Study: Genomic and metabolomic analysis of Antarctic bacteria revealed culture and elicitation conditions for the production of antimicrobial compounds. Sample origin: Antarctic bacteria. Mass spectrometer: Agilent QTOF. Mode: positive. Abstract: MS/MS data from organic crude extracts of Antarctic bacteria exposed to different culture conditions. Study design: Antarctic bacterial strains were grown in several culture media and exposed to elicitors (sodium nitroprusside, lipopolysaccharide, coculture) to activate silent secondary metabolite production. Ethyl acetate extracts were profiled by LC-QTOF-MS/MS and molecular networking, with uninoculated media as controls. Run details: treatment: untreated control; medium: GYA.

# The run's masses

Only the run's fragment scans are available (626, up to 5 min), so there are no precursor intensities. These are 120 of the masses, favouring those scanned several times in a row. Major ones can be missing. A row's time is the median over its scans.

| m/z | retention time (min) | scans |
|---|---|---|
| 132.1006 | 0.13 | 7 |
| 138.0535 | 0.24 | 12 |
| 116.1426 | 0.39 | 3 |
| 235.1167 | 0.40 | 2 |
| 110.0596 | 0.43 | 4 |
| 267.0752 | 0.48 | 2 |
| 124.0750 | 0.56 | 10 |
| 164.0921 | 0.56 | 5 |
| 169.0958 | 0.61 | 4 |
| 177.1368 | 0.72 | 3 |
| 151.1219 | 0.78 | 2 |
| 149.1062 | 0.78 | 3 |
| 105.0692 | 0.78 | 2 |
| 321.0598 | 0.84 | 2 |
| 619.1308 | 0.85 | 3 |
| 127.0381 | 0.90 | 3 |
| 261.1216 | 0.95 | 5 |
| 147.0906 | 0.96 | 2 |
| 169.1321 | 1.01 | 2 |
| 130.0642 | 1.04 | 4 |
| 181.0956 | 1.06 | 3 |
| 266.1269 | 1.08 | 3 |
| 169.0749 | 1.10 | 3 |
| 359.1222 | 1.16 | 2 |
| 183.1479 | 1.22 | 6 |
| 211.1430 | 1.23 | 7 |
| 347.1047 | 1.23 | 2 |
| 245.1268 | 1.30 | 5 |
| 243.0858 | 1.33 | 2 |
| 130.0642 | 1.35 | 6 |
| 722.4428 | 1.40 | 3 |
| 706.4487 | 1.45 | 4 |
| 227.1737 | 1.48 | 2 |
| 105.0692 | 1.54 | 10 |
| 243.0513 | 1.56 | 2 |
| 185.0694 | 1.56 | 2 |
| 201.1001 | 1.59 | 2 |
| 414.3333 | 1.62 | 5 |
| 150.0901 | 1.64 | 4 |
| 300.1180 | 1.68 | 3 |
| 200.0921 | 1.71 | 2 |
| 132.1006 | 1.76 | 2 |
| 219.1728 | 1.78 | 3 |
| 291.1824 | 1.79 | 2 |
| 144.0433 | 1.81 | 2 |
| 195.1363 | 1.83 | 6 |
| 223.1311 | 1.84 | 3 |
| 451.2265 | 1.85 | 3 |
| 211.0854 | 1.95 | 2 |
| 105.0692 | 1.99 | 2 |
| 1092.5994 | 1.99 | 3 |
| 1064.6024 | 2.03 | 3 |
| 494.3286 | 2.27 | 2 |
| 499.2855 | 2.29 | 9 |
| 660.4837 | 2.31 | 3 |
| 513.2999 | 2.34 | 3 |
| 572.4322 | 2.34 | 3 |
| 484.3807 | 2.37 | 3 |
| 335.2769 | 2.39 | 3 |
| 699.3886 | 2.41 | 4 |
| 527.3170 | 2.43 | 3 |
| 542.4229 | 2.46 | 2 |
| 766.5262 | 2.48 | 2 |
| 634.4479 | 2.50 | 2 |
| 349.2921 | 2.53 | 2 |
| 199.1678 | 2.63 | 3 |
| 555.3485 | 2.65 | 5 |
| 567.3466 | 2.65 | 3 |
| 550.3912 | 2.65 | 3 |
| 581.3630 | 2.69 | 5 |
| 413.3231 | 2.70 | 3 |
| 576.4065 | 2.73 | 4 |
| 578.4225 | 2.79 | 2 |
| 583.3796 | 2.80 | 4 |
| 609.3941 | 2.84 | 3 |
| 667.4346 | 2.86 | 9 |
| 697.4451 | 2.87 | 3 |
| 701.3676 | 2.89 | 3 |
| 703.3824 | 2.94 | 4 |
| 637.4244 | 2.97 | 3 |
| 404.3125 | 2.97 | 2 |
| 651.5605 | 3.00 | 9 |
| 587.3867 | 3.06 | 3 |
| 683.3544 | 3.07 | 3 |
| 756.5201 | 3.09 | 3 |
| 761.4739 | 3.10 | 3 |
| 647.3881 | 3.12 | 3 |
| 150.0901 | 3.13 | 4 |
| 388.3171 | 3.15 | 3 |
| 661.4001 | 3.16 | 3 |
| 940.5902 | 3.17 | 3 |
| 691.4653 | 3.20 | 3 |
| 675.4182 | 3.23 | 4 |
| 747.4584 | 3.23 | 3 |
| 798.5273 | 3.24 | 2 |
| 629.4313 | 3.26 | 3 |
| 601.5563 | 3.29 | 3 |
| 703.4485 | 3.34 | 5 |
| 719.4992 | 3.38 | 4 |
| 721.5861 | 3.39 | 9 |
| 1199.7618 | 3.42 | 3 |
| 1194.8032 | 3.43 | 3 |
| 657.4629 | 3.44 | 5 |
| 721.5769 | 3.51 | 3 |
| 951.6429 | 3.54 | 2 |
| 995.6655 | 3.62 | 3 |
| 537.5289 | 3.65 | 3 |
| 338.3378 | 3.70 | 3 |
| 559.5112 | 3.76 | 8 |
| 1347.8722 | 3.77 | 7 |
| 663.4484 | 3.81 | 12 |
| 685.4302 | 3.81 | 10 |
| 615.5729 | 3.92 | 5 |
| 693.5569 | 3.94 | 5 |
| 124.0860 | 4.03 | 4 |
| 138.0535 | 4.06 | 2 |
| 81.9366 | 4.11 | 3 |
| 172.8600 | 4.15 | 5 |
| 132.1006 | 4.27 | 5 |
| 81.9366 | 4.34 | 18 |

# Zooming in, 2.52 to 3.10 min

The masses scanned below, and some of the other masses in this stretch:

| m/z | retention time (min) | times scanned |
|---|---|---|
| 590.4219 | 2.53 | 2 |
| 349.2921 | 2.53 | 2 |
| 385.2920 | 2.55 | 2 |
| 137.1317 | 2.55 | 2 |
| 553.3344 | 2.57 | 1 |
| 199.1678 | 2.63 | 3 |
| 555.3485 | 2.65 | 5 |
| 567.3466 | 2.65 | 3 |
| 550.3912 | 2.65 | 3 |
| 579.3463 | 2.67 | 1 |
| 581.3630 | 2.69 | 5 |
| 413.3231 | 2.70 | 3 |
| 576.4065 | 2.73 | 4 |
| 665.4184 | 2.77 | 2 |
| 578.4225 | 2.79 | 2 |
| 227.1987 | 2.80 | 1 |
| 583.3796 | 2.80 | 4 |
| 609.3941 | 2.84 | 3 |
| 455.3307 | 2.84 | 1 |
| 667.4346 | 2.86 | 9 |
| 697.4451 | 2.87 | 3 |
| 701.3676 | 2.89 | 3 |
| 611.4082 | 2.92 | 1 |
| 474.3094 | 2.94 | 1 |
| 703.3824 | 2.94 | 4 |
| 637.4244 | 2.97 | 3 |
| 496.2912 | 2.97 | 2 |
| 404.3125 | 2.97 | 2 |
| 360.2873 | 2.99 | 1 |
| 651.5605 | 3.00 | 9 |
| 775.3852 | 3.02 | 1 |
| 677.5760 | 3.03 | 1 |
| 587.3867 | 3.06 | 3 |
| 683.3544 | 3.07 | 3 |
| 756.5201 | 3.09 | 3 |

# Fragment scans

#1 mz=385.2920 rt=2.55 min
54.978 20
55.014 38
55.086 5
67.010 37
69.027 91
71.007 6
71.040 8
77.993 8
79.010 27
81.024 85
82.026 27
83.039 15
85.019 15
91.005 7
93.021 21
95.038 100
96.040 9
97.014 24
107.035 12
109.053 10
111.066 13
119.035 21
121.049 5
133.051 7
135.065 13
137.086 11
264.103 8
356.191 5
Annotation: Ion formula probably C20H42NaO5+. This ion alone may not settle the call. Much of the strong signal is not assigned to this ion.

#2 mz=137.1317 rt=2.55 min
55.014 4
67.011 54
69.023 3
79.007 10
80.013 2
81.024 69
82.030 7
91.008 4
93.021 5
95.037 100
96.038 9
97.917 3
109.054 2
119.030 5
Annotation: Ion formula C10H17+; adduct and structure open. A better scan would help confirm this. Much of the strong signal is not assigned to this ion.

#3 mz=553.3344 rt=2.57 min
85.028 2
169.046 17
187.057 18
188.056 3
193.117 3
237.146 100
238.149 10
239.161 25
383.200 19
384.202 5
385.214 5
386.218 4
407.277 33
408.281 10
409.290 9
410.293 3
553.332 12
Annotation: Ion C28H50NaO9+, likely [M+Na]+ of C28H50O9; structure open.
Assigned peaks:
169.046 C6H10NaO4+
187.057 C6H12NaO5+
239.161 C12H24NaO3+
383.200 C18H32NaO7+ loss of C10H18O2
553.332 C28H50NaO9+ (precursor)

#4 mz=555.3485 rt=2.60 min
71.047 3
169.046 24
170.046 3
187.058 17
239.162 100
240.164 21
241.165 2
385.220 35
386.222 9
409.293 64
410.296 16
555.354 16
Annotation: Tentatively CCCCCCCCCC(CC(=O)OC(CCCCCCC)CC(=O)O)OC1OC(C)C(O)C(O)C1O or a related isomer (C28H52O9, [M+Na]+).
Chance of each structure for C28H52O9 [M+Na]+:
CCCCCCCCCC(CC(=O)OC(CCCCCCC)CC(=O)O)OC1OC(C)C(O)C(O)C1O, p=0.40
CCCCCCCCCC(CC(=O)O)OC(=O)CC(CCCCCCC)OC1OC(C)C(O)C(O)C1O, p=0.10
not listed, p=0.50
Assigned peaks:
169.046 C6H10NaO4+
187.058 C6H12NaO5+
555.354 C28H52NaO9+ (precursor)

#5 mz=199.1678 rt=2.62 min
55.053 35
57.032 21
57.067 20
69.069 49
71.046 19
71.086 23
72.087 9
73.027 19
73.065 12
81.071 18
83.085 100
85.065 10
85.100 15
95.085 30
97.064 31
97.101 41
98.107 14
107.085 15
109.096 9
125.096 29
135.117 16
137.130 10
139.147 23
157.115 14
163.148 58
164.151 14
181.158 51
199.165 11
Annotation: Ion formula C12H23O2+; adduct and structure open.
Assigned peaks:
55.053 C4H7+ loss of C8H16O2
57.032 C3H5O+ loss of C9H18O
69.069 C5H9+ loss of C7H14O2
71.086 C5H11+ loss of C7H12O2
73.027 C3H5O2+ loss of C9H18
73.065 C4H9O+ loss of C8H14O
81.071 C6H9+ loss of C6H14O2
83.085 C6H11+ loss of C6H12O2
85.065 C5H9O+ loss of C7H14O
85.100 C6H13+ loss of C6H10O2
95.085 C7H11+ loss of C5H12O2
97.064 C6H9O+ loss of C6H14O
97.101 C7H13+ loss of C5H10O2
107.085 C8H11+
125.096 C8H13O+ loss of C4H10O
135.117 C10H15+
139.147 C10H19+ loss of C2H4O2
163.148 C12H19+ loss of 2 H2O
181.158 C12H21O+ loss of H2O

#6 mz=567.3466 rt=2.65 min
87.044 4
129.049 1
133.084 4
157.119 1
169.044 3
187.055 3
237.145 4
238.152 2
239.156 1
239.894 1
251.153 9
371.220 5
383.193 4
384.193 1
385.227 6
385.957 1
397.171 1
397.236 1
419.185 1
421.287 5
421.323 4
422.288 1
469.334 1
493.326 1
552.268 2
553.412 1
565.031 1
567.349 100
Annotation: Precursor loses C6H10O4 to 421.287. Low-mass fragments fit 87.044 C4H7O2+. No confident formula. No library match.

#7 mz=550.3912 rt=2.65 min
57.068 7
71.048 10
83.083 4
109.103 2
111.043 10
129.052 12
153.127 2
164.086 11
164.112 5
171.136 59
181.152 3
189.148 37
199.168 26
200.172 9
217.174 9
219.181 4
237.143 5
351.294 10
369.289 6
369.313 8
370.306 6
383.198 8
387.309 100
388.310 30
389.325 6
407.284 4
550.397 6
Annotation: Elutes with scan 4, and together they fit one molecule, C28H52O9, as [M+Na]+ there and [M+NH4]+ here. That would make the ion C28H56NO9+.
Chance of each structure for C28H52O9 [M+NH4]+:
CCCCCCCCCC(CC(=O)O)OC(=O)CC(CCCCCCC)OC1OC(C)C(O)C(O)C1O, p=0.15
CCCCCCCCCC(CC(=O)OC(CCCCCCC)CC(=O)O)OC1OC(C)C(O)C(O)C1O, p=0.09
not listed, p=0.76
Assigned peaks:
57.068 C4H9+
71.048 C4H7O+
111.043 C6H7O2+
189.148 C10H21O3+
199.168 C12H23O2+
369.313 C26H41O+
387.309 C22H43O5+ loss of C6H13NO4
389.325 C22H45O5+ loss of C6H11NO4
550.397 C28H56NO9+ (precursor)

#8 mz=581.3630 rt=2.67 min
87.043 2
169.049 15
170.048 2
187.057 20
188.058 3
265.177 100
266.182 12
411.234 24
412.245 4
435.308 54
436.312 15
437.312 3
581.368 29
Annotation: Ion C30H54NaO9+, likely [M+Na]+ of C30H54O9; structure open.
Chance of each structure for C30H54O9 [M+Na]+:
CCCCCCC=CCCCC(CC(=O)OC(CCCCCCC)CC(=O)O)OC1OC(C)C(O)C(O)C1O, p=0.24
not listed, p=0.76
Assigned peaks:
169.049 C8H9O4+
187.057 C6H12NaO5+
435.308 C24H44NaO5+ loss of C6H10O4
581.368 C30H54NaO9+ (precursor)

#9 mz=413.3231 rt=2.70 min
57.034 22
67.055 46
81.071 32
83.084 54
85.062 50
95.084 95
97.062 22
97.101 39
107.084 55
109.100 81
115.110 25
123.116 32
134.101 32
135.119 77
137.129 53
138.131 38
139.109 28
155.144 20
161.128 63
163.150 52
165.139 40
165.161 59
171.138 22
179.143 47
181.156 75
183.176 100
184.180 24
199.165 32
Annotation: Ion formula probably C24H45O5+. A better scan would help confirm this.

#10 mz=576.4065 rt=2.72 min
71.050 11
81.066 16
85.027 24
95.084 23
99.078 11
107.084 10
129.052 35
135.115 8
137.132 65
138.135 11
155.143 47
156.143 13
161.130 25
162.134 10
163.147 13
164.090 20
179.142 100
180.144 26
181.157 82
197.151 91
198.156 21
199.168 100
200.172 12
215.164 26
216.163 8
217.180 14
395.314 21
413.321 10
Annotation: Elutes with scan 8, and the two masses fit one molecule, C30H54O9, as [M+Na]+ there and [M+NH4]+ here. So this ion is probably C30H58NO9+.
Assigned peaks:
71.050 C4H7O+
85.027 C4H5O2+
95.084 C7H11+
107.084 C8H11+
135.115 C10H15+
137.132 C10H17+
155.143 C10H19O+
163.147 C12H19+
164.090 C6H14NO4+
179.142 C12H19O+
181.157 C12H21O+
197.151 C12H21O2+
199.168 C12H23O2+
215.164 C12H23O3+
217.180 C12H25O3+
395.314 C24H43O4+ loss of C6H15NO5
413.321 C24H45O5+ loss of C6H13NO4

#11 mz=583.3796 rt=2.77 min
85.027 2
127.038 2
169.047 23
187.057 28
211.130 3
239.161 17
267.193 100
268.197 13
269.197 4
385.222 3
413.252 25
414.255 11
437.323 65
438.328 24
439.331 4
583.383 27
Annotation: Ion C30H56NaO9+, likely [M+Na]+ of C30H56O9; structure open.
Chance of each structure for C30H56O9 [M+Na]+:
CCCCCCCCCCCC(CC(=O)OC(CCCCCCC)CC(=O)O)OC1OC(C)C(O)C(O)C1O, p=0.14
CCCCCCCCCC(CC(=O)O)OC(=O)CC(CCCCCCCCC)OC1OC(C)C(O)C(O)C1O, p=0.13
CCCCCCCCCCCC(CC(=O)O)OC(=O)CC(CCCCCCC)OC1OC(C)C(O)C(O)C1O (in silico), p=0.03
not listed, p=0.70
Assigned peaks:
169.047 C6H10NaO4+
187.057 C6H12NaO5+
437.323 C24H46NaO5+ loss of C6H10O4
583.383 C30H56NaO9+ (precursor)

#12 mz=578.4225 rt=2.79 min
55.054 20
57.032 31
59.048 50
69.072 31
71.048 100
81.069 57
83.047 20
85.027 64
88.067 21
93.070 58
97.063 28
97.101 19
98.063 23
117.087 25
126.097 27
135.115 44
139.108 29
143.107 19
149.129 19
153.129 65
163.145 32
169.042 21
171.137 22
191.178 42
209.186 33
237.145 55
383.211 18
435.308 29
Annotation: Appears at about the same time as scan 11, and the two masses fit one molecule, C30H56O9, as [M+Na]+ there and [M+NH4]+ here. That would make the ion C30H60NO9+.
Assigned peaks:
55.054 C4H7+
57.032 C3H5O+
59.048 C3H7O+
71.048 C4H7O+
81.069 C6H9+
85.027 C4H5O2+
93.070 C7H9+
97.101 C7H13+
135.115 C10H15+
143.107 C8H15O2+
171.137 C10H19O2+
191.178 C14H23+

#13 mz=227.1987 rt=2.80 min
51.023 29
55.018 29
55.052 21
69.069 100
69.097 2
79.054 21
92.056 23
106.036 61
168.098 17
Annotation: Ion C14H27O2+, likely [M+H]+ of C14H26O2; structure open.
Chance of each structure for C14H26O2 [M+H]+:
Citronellyl isobutyrate, CC(C)=CCCC(C)CCOC(=O)C(C)C, p=0.33
9E-Dodecenyl acetate, CCC=CCCCCCCCCOC(C)=O, p=0.03
not listed, p=0.64
Assigned peaks:
51.023 C4H3+
55.018 C3H3O+ loss of C11H24O
69.069 C5H9+ loss of C9H18O2
79.054 C6H7+

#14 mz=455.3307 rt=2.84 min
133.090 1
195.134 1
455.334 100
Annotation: Ion formula probably C24H48NaO6+. A better scan would help confirm this.

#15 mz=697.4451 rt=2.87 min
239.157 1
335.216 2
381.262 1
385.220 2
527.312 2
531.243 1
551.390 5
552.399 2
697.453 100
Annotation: Precursor loses C6H10O4 to 551.390. Ranked ion formulas (unconfirmed): C38H66O9P+, score 0.08. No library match.

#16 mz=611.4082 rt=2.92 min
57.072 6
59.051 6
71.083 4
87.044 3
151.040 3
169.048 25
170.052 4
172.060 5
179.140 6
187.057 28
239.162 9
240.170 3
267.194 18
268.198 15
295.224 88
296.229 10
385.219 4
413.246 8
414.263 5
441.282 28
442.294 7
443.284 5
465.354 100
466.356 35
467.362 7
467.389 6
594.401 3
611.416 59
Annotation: Precursor loses C6H10O4 to 465.354. Low-mass fragments fit 59.051 C3H7O+. No confident formula. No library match.

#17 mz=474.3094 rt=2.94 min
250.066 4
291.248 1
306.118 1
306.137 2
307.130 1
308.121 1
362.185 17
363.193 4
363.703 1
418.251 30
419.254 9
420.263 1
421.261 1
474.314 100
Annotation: Ion formula probably C28H45NO3P+.
Chance of each structure for C28H44NO3P [M+H]+:
CC(C)(C)c1ccc(OP(N)(=O)Oc2ccc(C(C)(C)C)cc2C(C)(C)C)c(C(C)(C)C)c1 (in silico), p=0.13
not listed, p=0.87
Assigned peaks:
362.185 C20H29NO3P+ loss of C8H16
418.251 C24H37NO3P+ loss of C4H8
474.314 C28H45NO3P+ (precursor)

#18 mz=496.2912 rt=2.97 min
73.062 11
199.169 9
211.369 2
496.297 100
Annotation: Ion formula probably C28H44NNaO3P+. This ion alone may not settle the call.

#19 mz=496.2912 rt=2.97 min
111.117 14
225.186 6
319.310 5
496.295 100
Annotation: Ion C28H44NNaO3P+, likely [M+Na]+ of C28H44NO3P; structure open. This ion alone may not settle the call.
Assigned peaks:
111.117 C8H15+
496.295 C28H44NNaO3P+ (precursor)

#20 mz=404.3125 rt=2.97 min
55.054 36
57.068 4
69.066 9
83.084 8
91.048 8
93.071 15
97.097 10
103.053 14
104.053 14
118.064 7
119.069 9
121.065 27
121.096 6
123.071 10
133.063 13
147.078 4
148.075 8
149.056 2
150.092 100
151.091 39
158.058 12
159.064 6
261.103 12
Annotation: Ion formula probably C25H42NO3+.
Assigned peaks:
55.054 C4H7+
83.084 C6H11+
93.071 C7H9+
103.053 C8H7+
118.064 C8H8N+
119.069 C5H11O3+
121.065 C8H9O+
133.063 C9H9O+
148.075 C9H10NO+
150.092 C9H12NO+

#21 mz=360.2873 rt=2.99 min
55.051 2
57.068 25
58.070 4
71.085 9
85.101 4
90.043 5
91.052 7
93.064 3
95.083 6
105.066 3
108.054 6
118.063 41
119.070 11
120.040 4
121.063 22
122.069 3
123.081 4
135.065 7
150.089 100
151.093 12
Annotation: Ion C23H38NO2+, likely [M+H]+ of C23H37NO2; structure open.
Assigned peaks:
57.068 C4H9+
71.085 C5H11+
121.063 C8H9O+
123.081 C8H11O+
150.089 C9H12NO+

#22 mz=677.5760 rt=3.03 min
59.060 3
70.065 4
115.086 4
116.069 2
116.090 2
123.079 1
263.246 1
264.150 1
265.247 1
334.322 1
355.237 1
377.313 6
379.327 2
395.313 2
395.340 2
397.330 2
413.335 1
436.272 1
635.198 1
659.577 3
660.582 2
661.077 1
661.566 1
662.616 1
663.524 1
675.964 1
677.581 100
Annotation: Tentatively CCCCCCCCC=CCCCCCCCC(=O)OC(C=CCCCCCCCC)CCCCCCC(=O)NC(CCCN)C(=O)O or a related isomer (C41H76N2O5, [M+H]+). A better scan would help confirm this.
Chance of each structure for C41H76N2O5 [M+H]+:
CCCCCCCCC=CCCCCCCCC(=O)OC(C=CCCCCCCCC)CCCCCCC(=O)NC(CCCN)C(=O)O, p=0.27
not listed, p=0.73
Assigned peaks:
59.060 C2H7N2+
70.065 C4H8N+
115.086 C5H11N2O+
116.069 C5H10NO2+
123.079 C8H11O+
263.246 C17H31N2+
395.313 C24H43O4+
397.330 C24H45O4+
413.335 C23H45N2O4+
677.581 C41H77N2O5+ (precursor)

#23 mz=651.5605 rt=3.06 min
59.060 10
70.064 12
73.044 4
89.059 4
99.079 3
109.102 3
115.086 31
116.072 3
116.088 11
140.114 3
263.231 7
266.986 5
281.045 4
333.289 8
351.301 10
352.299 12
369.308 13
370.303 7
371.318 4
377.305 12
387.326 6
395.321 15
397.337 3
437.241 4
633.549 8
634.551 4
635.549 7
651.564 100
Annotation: Ion C39H75N2O5+, likely [M+H]+ of C39H74N2O5; structure open. A better scan would help confirm this.
Chance of each structure for C39H74N2O5 [M+H]+:
CCCCCCCCC=CCCCCCCCC(=O)OC(CCCCCCCC)CCCCCCC(=O)NC(CCCN)C(=O)O, p=0.12
CCCCCCCCC=CCCCCCCCC(=O)OC(CCCCCCCCCCCCC)CC(=O)NC(CCCN)C(=O)O (in silico), p=0.11
not listed, p=0.77
Assigned peaks:
59.060 C2H7N2+
70.064 C4H8N+
99.079 C6H11O+
109.102 C8H13+
115.086 C5H11N2O+
263.231 C13H31N2O3+
333.289 C21H37N2O+
352.299 C25H38N+
369.308 C21H41N2O3+
371.318 C22H43O4+
377.305 C24H41O3+
633.549 C39H73N2O4+ loss of H2O
651.564 C39H75N2O5+ (precursor)

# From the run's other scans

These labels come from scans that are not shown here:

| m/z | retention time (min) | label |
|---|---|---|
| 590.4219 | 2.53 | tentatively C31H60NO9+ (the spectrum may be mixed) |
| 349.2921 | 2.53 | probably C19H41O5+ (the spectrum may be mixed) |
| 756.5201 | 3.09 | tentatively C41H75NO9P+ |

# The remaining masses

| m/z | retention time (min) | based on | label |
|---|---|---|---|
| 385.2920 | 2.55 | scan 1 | tentatively C20H42NaO5+ (the spectrum may be mixed) |
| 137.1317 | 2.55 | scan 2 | probably C10H17+ (the spectrum may be mixed) |
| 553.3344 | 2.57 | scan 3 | probably C28H50O9 [M+Na]+ |
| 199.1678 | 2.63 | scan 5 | C12H23O2+ |
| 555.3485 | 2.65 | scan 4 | tentatively CCCCCCCCCC(CC(=O)OC(CCCCCCC)CC(=O)O)OC1OC(C)C(O)C(O)C1O or an isomer, C28H52O9 [M+Na]+ |
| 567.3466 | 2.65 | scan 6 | no label |
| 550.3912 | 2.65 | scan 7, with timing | probably [M+NH4]+ of the molecule that gives 555.3485 (C28H52O9) |
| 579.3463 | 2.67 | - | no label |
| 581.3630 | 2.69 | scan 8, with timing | probably [M+Na]+ of the molecule that gives 576.4065 (C30H54O9) |
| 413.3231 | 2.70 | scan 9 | tentatively C24H45O5+ |
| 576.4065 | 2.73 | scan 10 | probably C30H54O9 [M+NH4]+ |
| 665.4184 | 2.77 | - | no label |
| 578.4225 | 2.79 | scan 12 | probably C30H56O9 [M+NH4]+ |
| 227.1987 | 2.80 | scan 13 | probably C14H26O2 [M+H]+ |
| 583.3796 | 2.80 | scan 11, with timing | probably [M+Na]+ of the molecule that gives 578.4225 (C30H56O9) |
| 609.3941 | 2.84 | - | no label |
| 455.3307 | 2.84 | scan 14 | tentatively C24H48NaO6+ |
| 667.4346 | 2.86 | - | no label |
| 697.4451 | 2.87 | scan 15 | no label |
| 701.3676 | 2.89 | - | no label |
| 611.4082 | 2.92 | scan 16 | no label |
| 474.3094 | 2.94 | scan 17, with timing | probably [M+H]+ of the molecule that gives 496.2912 (C28H44NO3P) |
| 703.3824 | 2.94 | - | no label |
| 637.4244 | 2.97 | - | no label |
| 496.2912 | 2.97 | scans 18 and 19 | probably C28H44NO3P [M+Na]+ |
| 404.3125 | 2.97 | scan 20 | tentatively C25H42NO3+ |
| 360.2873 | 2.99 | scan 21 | probably C23H37NO2 [M+H]+ |
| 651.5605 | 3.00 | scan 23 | probably C39H74N2O5 [M+H]+ |
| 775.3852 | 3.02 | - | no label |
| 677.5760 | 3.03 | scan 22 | tentatively CCCCCCCCC=CCCCCCCCC(=O)OC(C=CCCCCCCCC)CCCCCCC(=O)NC(CCCN)C(=O)O or an isomer, C41H76N2O5 [M+H]+ |
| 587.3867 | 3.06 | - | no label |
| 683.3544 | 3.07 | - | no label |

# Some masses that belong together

- At 2.65 min, 2 masses probably come from one molecule, tentatively CCCCCCCCCC(CC(=O)OC(CCCCCCC)CC(=O)O)OC1OC(C)C(O)C(O)C1O or an isomer (C28H52O9): 555.3485 [M+Na]+ and 550.3912 [M+NH4]+.
- At 2.73 min, 2 masses probably come from one molecule, C30H54O9: 576.4065 [M+NH4]+ and 581.3630 [M+Na]+.
- At 2.79 min, 2 masses probably come from one molecule, C30H56O9: 578.4225 [M+NH4]+ and 583.3796 [M+Na]+.
- At 2.97 min, 2 masses probably come from one molecule, C28H44NO3P: 496.2912 [M+Na]+ and 474.3094 [M+H]+.